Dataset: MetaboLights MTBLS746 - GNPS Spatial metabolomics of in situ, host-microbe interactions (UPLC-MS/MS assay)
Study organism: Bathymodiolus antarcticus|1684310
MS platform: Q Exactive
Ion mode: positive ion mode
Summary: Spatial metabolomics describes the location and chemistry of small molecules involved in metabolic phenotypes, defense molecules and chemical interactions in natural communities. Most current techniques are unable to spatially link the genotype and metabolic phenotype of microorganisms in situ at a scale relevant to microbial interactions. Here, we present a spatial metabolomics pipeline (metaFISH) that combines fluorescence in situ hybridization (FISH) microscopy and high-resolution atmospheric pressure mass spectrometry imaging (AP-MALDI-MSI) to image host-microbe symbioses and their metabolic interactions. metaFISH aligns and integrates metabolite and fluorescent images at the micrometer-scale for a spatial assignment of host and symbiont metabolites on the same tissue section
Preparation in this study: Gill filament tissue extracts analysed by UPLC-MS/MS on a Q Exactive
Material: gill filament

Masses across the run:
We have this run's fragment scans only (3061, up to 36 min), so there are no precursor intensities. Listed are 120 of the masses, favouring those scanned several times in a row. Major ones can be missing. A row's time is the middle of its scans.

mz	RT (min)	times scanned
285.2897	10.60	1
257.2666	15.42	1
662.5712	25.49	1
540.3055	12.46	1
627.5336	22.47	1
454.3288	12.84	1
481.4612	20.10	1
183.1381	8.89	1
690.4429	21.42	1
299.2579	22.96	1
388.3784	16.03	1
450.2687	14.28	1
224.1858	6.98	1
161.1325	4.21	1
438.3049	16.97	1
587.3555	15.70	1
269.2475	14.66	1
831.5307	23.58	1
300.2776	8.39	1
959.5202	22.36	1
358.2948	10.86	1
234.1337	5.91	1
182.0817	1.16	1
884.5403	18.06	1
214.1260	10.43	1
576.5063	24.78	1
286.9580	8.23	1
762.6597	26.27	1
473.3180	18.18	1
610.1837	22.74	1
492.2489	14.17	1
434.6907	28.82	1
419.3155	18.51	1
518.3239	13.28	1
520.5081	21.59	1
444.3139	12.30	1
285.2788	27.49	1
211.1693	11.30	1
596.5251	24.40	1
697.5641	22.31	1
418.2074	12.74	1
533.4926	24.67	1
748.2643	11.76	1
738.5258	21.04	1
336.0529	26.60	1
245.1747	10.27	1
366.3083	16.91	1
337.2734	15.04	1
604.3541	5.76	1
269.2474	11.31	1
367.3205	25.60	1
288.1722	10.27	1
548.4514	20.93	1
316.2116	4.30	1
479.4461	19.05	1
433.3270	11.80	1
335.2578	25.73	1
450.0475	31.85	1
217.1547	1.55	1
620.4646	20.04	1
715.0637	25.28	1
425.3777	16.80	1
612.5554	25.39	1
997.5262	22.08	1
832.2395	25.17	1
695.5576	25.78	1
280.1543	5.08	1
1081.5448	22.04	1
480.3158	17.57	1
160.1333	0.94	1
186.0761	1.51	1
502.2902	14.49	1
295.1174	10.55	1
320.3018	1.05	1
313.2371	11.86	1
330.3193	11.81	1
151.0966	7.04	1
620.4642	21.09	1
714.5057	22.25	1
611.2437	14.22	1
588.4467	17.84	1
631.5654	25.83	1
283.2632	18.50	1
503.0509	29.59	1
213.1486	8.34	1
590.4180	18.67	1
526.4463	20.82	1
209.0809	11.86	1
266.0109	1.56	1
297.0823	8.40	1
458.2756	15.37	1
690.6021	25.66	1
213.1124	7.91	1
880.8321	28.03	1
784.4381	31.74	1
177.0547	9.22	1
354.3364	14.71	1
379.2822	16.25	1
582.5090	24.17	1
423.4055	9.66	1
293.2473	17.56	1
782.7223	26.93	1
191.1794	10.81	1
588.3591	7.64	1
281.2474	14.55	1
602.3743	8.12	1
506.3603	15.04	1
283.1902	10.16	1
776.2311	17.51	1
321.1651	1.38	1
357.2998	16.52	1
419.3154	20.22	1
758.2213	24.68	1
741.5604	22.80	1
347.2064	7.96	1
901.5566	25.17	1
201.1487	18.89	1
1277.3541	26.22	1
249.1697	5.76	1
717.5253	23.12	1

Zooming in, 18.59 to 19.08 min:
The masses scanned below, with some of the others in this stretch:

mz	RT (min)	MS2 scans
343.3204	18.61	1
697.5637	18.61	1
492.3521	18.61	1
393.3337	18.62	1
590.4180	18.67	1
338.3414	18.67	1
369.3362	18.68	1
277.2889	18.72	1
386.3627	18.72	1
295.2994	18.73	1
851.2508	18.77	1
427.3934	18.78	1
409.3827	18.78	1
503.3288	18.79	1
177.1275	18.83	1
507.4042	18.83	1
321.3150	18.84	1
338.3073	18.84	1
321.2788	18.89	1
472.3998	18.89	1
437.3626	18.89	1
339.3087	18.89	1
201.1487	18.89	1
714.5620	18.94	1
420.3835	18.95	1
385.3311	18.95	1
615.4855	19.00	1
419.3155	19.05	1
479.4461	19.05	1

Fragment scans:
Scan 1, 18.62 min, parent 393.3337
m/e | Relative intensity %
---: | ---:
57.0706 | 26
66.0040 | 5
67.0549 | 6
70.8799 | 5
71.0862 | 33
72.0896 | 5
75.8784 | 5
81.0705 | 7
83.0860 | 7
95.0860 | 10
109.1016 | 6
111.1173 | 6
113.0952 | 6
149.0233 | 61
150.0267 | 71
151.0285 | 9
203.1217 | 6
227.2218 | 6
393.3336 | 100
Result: Ion formula C23H46NaO3+; adduct and structure open. This ion alone may not settle the call.

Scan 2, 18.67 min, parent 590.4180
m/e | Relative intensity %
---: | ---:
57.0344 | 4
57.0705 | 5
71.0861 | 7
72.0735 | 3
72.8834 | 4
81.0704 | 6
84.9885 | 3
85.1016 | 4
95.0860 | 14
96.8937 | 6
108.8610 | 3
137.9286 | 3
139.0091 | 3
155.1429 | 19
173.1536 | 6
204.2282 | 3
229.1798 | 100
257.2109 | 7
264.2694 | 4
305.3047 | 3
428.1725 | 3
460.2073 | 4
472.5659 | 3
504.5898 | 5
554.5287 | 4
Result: Ion formula C31H61NO7P+; adduct and structure open. Estimated probability 0.96. Class: Glycerophospholipids.
Annotated peaks:
57.0344: C3H5O+
57.0705: C4H9+
71.0861: C5H11+
81.0704: C6H9+
95.0860: C7H11+
155.1429: C10H19O+
173.1536: C10H21O2+
229.1798: C13H25O3+
264.2694: C18H34N+

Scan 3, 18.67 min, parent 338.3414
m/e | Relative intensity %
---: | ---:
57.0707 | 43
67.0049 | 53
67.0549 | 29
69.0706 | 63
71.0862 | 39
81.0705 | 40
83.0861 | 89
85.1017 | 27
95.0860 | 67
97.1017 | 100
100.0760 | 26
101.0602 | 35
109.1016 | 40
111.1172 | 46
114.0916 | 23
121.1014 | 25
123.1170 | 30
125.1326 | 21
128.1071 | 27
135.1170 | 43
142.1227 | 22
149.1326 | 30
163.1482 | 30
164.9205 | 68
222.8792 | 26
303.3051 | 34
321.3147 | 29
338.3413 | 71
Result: Ion C22H44NO+, likely [M+H]+ of C22H43NO; structure open. Estimated probability 0.93. Class: Fatty Acyls.
Annotated peaks:
57.0707: C4H9+
67.0549: C5H7+
69.0706: C5H9+
71.0862: C5H11+
81.0705: C6H9+
83.0861: C6H11+
85.1017: C6H13+
95.0860: C7H11+
97.1017: C7H13+
100.0760: C5H10NO+
109.1016: C8H13+
111.1172: C8H15+
114.0916: C6H12NO+
121.1014: C9H13+
123.1170: C9H15+
125.1326: C9H17+
128.1071: C7H14NO+
135.1170: C10H15+
142.1227: C8H16NO+
149.1326: C11H17+
163.1482: C12H19+
303.3051: C22H39+ (loss of H2O + NH3)
338.3413: precursor

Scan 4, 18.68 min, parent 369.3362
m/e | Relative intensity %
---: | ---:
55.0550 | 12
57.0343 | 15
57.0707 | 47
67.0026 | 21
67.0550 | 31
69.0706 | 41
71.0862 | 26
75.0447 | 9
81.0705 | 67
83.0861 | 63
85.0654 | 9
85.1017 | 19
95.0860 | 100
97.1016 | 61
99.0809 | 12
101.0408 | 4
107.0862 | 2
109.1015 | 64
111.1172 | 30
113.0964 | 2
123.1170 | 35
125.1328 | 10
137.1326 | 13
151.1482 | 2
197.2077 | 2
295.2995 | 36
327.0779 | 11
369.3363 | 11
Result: Ion formula C23H45O3+; adduct and structure open. Estimated probability 1.00.
Annotated peaks:
55.0550: C4H7+
57.0343: C3H5O+
57.0707: C4H9+
67.0550: C5H7+
69.0706: C5H9+
71.0862: C5H11+
75.0447: C3H7O2+
81.0705: C6H9+
83.0861: C6H11+
85.0654: C5H9O+
85.1017: C6H13+
95.0860: C7H11+
97.1016: C7H13+
99.0809: C6H11O+
109.1015: C8H13+
111.1172: C8H15+
123.1170: C9H15+
125.1328: C9H17+
137.1326: C10H17+
295.2995: C20H39O+ (loss of C3H6O2)
369.3363: precursor

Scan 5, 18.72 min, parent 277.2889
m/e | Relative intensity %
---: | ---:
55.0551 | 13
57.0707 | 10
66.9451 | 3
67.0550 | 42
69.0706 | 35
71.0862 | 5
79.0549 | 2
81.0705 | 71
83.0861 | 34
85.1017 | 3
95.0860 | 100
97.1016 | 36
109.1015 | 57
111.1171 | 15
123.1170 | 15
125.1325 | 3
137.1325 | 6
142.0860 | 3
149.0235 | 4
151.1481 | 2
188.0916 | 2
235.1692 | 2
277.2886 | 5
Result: Ion formula C20H37+; adduct and structure open. Estimated probability 1.00.
Annotated peaks:
55.0551: C4H7+
57.0707: C4H9+
67.0550: C5H7+
69.0706: C5H9+
71.0862: C5H11+
81.0705: C6H9+
83.0861: C6H11+
95.0860: C7H11+
97.1016: C7H13+
109.1015: C8H13+
111.1171: C8H15+
123.1170: C9H15+
137.1325: C10H17+
277.2886: precursor
Structure candidates for C20H38O [M+H-H2O]+, most likely first:
7% 3,11,15-trimethyl-7-methylidenehexadec-2-en-1-ol, C=C(CCCC(C)=CCO)CCCC(C)CCCC(C)C
4% 3,7,11,15-tetramethylhexadec-1-yn-3-ol, C#CC(C)(O)CCCC(C)CCCC(C)CCCC(C)C
4% 2,6,11,15-tetramethylhexadeca-2,6-dien-8-ol, CC(C)=CCCC(C)=CC(O)CCC(C)CCCC(C)C
85% something else

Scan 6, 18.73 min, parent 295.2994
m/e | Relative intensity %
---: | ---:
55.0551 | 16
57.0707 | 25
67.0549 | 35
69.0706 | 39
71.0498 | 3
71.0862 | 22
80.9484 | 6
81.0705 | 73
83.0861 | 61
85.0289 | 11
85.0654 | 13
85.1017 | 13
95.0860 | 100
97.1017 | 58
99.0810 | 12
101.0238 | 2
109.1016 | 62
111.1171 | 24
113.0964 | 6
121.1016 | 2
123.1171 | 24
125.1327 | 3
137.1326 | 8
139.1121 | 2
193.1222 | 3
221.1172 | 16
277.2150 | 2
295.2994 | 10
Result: Ion formula C20H39O+; adduct and structure open. Estimated probability 0.99.
Annotated peaks:
55.0551: C4H7+
57.0707: C4H9+
67.0549: C5H7+
69.0706: C5H9+
71.0862: C5H11+
81.0705: C6H9+
83.0861: C6H11+
85.0654: C5H9O+
85.1017: C6H13+
95.0860: C7H11+
97.1017: C7H13+
99.0810: C6H11O+
109.1016: C8H13+
111.1171: C8H15+
113.0964: C7H13O+
123.1171: C9H15+
137.1326: C10H17+
295.2994: precursor

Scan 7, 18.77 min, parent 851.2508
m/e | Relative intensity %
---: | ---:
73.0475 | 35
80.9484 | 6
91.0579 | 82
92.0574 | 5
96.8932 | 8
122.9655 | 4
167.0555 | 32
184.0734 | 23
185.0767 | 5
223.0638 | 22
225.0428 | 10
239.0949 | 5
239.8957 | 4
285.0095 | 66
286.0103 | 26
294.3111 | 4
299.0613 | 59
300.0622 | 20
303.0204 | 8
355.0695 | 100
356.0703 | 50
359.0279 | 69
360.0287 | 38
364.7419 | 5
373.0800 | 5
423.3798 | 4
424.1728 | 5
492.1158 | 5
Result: Likely siloxane background ion. Estimated probability 0.95.

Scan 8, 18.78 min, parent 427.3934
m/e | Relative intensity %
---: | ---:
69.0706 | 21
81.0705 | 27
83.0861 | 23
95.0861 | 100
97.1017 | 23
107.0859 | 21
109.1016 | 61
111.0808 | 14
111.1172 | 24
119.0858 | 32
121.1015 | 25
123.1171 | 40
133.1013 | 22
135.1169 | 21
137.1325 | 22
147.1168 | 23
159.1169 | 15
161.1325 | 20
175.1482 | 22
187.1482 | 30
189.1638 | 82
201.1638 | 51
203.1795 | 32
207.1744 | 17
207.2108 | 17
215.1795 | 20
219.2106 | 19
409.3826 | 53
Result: Ion C30H51O+, likely [M+H]+ of C30H50O; structure open. Estimated probability 0.90.
Annotated peaks:
69.0706: C5H9+
81.0705: C6H9+
83.0861: C6H11+
95.0861: C7H11+
97.1017: C7H13+
107.0859: C8H11+
109.1016: C8H13+
111.0808: C7H11O+
111.1172: C8H15+
119.0858: C9H11+
121.1015: C9H13+
123.1171: C9H15+
133.1013: C10H13+
135.1169: C10H15+
137.1325: C10H17+
147.1168: C11H15+
159.1169: C12H15+
161.1325: C12H17+
175.1482: C13H19+
187.1482: C14H19+
189.1638: C14H21+
201.1638: C15H21+
203.1795: C15H23+
207.1744: C14H23O+
207.2108: C15H27+
215.1795: C16H23+
219.2106: C16H27+
409.3826: C30H49+ (loss of H2O)
Structure candidates for C30H50O [M+H]+, most likely first:
13% Citrostadienol, CC=C(CCC(C)C1CCC2C3=CCC4C(C)C(O)CCC4(C)C3CCC21C)C(C)C
7% obtusifoliol, C=C(CCC(C)C1CCC2(C)C3=C(CCC12C)C1(C)CCC(O)C(C)C1CC3)C(C)C
80% something else

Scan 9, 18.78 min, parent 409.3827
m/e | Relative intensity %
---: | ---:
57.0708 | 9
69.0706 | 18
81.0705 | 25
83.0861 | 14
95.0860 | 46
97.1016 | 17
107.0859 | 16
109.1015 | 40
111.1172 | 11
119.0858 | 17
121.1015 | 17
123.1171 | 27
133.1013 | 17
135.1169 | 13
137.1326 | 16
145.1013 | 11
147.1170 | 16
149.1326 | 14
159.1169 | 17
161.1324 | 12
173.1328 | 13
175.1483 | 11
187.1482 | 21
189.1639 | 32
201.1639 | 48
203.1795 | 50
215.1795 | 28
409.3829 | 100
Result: Appears at about the same time as scan 8, and together they fit one molecule, C30H50O, as [M+H]+ there and [M+H-H2O]+ here. So this ion is probably C30H49+.
Annotated peaks:
57.0708: C4H9+
69.0706: C5H9+
81.0705: C6H9+
83.0861: C6H11+
95.0860: C7H11+
97.1016: C7H13+
107.0859: C8H11+
109.1015: C8H13+
111.1172: C8H15+
119.0858: C9H11+
121.1015: C9H13+
123.1171: C9H15+
133.1013: C10H13+
135.1169: C10H15+
137.1326: C10H17+
145.1013: C11H13+
147.1170: C11H15+
149.1326: C11H17+
159.1169: C12H15+
161.1324: C12H17+
173.1328: C13H17+
175.1483: C13H19+
187.1482: C14H19+
189.1639: C14H21+
201.1639: C15H21+
203.1795: C15H23+
215.1795: C16H23+
409.3829: precursor

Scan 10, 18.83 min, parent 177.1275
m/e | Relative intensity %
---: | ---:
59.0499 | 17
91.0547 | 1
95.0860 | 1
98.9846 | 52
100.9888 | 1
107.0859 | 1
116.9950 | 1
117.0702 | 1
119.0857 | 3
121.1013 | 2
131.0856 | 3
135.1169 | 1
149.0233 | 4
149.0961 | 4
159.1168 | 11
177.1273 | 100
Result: Ion formula C12H17O+; adduct and structure open.

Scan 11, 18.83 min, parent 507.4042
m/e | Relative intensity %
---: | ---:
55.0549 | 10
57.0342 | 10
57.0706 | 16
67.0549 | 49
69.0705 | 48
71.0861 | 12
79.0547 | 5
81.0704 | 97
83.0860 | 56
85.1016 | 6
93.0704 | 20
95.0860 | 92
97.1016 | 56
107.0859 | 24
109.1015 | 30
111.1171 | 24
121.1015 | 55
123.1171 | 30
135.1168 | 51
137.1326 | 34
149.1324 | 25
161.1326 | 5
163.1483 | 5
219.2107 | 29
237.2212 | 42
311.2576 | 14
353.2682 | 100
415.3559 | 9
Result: Ion formula C31H55O5+; adduct and structure open. Estimated probability 0.91.
Annotated peaks:
55.0549: C4H7+
57.0342: C3H5O+
57.0706: C4H9+
67.0549: C5H7+
69.0705: C5H9+
71.0861: C5H11+
79.0547: C6H7+
81.0704: C6H9+
83.0860: C6H11+
85.1016: C6H13+
93.0704: C7H9+
95.0860: C7H11+
97.1016: C7H13+
107.0859: C8H11+
109.1015: C8H13+
111.1171: C8H15+
121.1015: C9H13+
123.1171: C9H15+
135.1168: C10H15+
137.1326: C10H17+
149.1324: C11H17+
161.1326: C12H17+
163.1483: C12H19+
219.2107: C16H27+
237.2212: C16H29O+

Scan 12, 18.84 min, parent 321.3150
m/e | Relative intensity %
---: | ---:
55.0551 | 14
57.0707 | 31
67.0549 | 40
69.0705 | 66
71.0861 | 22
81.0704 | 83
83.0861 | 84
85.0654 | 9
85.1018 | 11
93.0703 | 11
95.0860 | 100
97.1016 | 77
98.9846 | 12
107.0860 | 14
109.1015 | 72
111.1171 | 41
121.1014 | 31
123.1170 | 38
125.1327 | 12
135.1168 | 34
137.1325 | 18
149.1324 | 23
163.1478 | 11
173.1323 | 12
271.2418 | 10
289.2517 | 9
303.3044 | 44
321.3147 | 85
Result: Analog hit: FA 18:1 | [M+H-H2O]+ | delta +56.0626 | +C4H8. That gives C22H41O+. Likely change: C4H8 more (longer chain).
Annotated peaks:
55.0551: C4H7+
57.0707: C4H9+
67.0549: C5H7+
69.0705: C5H9+
71.0861: C5H11+
81.0704: C6H9+
83.0861: C6H11+
85.0654: C5H9O+
85.1018: C6H13+
93.0703: C7H9+
95.0860: C7H11+
97.1016: C7H13+
107.0860: C8H11+
109.1015: C8H13+
111.1171: C8H15+
121.1014: C9H13+
123.1170: C9H15+
125.1327: C9H17+
135.1168: C10H15+
137.1325: C10H17+
149.1324: C11H17+
163.1478: C12H19+
321.3147: precursor

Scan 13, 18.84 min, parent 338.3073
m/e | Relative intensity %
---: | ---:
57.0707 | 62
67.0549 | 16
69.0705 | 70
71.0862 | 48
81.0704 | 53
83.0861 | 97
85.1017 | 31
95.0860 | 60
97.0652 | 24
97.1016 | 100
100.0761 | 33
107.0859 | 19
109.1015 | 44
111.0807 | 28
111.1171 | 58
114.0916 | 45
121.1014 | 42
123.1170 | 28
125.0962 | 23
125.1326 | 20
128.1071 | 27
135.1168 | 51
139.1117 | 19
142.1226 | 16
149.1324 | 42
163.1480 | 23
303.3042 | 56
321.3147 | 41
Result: Fragments with one fitting formula: 135.1168 C10H15+, 128.1071 C7H14NO+, 125.1326 C9H17+, 125.0962 C8H13O+, 123.1170 C9H15+, 121.1014 C9H13+, 114.0916 C6H12NO+, 111.1171 C8H15+, 111.0807 C7H11O+, 109.1015 C8H13+, 107.0859 C8H11+, 100.0761 C5H10NO+, 97.1016 C7H13+, 97.0652 C6H9O+, 95.0860 C7H11+, 85.1017 C6H13+, 83.0861 C6H11+, 81.0704 C6H9+, 71.0862 C5H11+, 69.0705 C5H9+, 67.0549 C5H7+, 57.0707 C4H9+. No confident formula. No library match.

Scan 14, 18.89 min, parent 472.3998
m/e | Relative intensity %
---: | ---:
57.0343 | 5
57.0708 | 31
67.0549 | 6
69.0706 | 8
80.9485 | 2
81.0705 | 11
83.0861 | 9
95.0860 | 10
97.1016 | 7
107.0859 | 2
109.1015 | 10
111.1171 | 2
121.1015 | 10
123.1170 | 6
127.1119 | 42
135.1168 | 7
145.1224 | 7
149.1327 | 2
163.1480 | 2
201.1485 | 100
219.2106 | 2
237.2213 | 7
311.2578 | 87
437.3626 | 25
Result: The fragments point to diacylglycerol: DG 8:0_16:1, C27H50O5, [M+NH4]+.
Annotated peaks:
57.0343: C3H5O+
57.0708: C4H9+
67.0549: C5H7+
69.0706: C5H9+
81.0705: C6H9+
83.0861: C6H11+
95.0860: C7H11+
97.1016: C7H13+
109.1015: C8H13+
121.1015: C9H13+
123.1170: C9H15+
127.1119: C8H15O+
135.1168: C10H15+
145.1224: C8H17O2+
201.1485: C11H21O3+
237.2213: C16H29O+
311.2578: C19H35O3+
437.3626: C27H49O4+ (loss of H2O + NH3)

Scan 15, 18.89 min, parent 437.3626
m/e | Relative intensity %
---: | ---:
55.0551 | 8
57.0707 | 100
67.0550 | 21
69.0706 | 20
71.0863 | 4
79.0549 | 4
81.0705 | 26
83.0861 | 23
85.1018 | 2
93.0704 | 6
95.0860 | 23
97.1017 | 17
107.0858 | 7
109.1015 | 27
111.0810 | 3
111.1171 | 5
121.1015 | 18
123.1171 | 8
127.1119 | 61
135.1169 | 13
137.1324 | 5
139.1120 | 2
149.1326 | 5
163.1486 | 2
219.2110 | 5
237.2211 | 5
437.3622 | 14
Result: Elutes with scan 14, and the two masses fit one molecule, C27H50O5, as [M+NH4]+ there and [M+H-H2O]+ here. That would make the ion C27H49O4+.
Annotated peaks:
55.0551: C4H7+
57.0707: C4H9+
67.0550: C5H7+
69.0706: C5H9+
79.0549: C6H7+
81.0705: C6H9+
83.0861: C6H11+
93.0704: C7H9+
95.0860: C7H11+
97.1017: C7H13+
107.0858: C8H11+
109.1015: C8H13+
111.1171: C8H15+
121.1015: C9H13+
123.1171: C9H15+
127.1119: C8H15O+
135.1169: C10H15+
137.1324: C10H17+
149.1326: C11H17+
219.2110: C16H27+
237.2211: C16H29O+
437.3622: precursor

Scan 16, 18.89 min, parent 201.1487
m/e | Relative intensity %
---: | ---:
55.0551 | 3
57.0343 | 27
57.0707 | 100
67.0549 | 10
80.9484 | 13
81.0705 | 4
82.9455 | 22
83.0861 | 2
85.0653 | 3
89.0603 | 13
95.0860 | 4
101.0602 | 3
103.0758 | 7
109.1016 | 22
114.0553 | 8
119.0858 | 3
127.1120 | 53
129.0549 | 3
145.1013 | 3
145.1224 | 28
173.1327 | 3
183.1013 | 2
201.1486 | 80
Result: Ion formula C11H21O3+; adduct and structure open. Estimated probability 1.00.
Annotated peaks:
57.0343: C3H5O+
57.0707: C4H9+
67.0549: C5H7+
81.0705: C6H9+
95.0860: C7H11+
103.0758: C5H11O2+ (loss of C6H10O)
109.1016: C8H13+ (loss of C3H8O3)
127.1120: C8H15O+ (loss of C3H6O2)
145.1224: C8H17O2+ (loss of C3H4O)
201.1486: precursor

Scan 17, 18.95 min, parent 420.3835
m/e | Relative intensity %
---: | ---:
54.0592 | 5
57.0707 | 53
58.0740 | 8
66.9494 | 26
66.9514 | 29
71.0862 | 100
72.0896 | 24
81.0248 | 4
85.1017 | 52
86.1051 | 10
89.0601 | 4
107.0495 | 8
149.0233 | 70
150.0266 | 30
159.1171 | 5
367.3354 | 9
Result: Ion formula C27H50NO2+; adduct and structure open. Estimated probability 0.99.
Annotated peaks:
57.0707: C4H9+
71.0862: C5H11+
85.1017: C6H13+
107.0495: C7H7O+
159.1171: C12H15+
Structure candidates for C27H46O2 [M+NH4]+, most likely first:
15% 21-phenyl heneicosanoic acid, O=C(O)CCCCCCCCCCCCCCCCCCCCc1ccccc1
85% something else

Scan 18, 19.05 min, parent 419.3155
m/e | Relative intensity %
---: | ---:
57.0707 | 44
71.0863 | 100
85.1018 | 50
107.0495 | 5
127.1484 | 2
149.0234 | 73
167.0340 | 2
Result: Formula candidates: C26H43O4+, score 0.88. If right, neutral C26H42O4, [M+H]+. Assuming C26H43O4+: fragment formulas: 149.0234 C8H5O3+, 107.0495 C7H7O+, 85.1018 C6H13+, 71.0863 C5H11+, 57.0707 C4H9+. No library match. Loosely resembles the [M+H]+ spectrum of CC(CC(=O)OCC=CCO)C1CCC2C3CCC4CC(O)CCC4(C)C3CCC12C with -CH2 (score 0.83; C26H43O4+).

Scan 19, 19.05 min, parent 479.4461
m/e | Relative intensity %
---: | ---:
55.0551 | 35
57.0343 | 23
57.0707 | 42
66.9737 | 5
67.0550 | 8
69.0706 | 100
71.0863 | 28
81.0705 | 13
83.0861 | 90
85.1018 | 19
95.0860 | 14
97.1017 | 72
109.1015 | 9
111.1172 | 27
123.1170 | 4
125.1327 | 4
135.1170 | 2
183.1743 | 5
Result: Formula candidates: C31H59O3+, score 0.70. Assuming C31H59O3+: fragments: 183.1743 C12H23O+, 123.1170 C9H15+, 111.1172 C8H15+, 109.1015 C8H13+, 97.1017 C7H13+, 95.0860 C7H11+, 85.1018 C6H13+, 83.0861 C6H11+, 81.0705 C6H9+, 71.0863 C5H11+, 69.0706 C5H9+, 67.0550 C5H7+, 57.0707 C4H9+, 57.0343 C3H5O+, 55.0551 C4H7+. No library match.

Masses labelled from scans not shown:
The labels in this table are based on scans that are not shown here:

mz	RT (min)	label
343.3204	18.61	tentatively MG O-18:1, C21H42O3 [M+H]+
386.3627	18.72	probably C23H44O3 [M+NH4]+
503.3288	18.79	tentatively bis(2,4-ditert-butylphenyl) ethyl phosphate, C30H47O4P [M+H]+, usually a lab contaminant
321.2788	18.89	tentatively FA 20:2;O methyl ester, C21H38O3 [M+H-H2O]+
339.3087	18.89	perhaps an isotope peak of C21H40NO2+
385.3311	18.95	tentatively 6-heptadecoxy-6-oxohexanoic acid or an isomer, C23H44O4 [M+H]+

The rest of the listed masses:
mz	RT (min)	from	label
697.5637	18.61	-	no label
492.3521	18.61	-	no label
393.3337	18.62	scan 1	probably C23H46NaO3+
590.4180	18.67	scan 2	C31H61NO7P+
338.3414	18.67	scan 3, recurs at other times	probably C22H43NO [M+H]+ (perhaps background, or a peak's tail)
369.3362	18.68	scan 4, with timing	probably [M+H]+ of the molecule that gives 386.3627 (C23H44O3)
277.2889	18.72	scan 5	C20H37+
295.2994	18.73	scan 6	C20H39O+
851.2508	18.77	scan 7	probably a siloxane background ion
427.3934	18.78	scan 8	probably C30H50O [M+H]+
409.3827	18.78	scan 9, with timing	probably [M+H-H2O]+ of the molecule that gives 427.3934 (C30H50O)
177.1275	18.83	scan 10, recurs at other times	probably C12H17O+ (perhaps background, or a peak's tail)
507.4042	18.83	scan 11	C31H55O5+
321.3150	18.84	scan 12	C22H41O+
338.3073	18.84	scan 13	no label
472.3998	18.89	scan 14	DG 8:0_16:1, C27H50O5 [M+NH4]+
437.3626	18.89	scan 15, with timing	probably [M+H-H2O]+ of the molecule that gives 472.3998 (DG 8:0_16:1)
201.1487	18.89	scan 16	C11H21O3+
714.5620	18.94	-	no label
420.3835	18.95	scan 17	C27H50NO2+
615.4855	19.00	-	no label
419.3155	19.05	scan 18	no label
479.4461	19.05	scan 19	no label

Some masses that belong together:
- At 18.72 min, 2 masses probably come from one molecule, C23H44O3: 386.3627 [M+NH4]+ and 369.3362 [M+H]+.
- At 18.78 min, 2 masses probably come from one molecule, C30H50O: 427.3934 [M+H]+ and 409.3827 [M+H-H2O]+.
- At 18.89 min, 2 masses probably come from one molecule, DG 8:0_16:1 (C27H50O5): 472.3998 [M+NH4]+ and 437.3626 [M+H-H2O]+.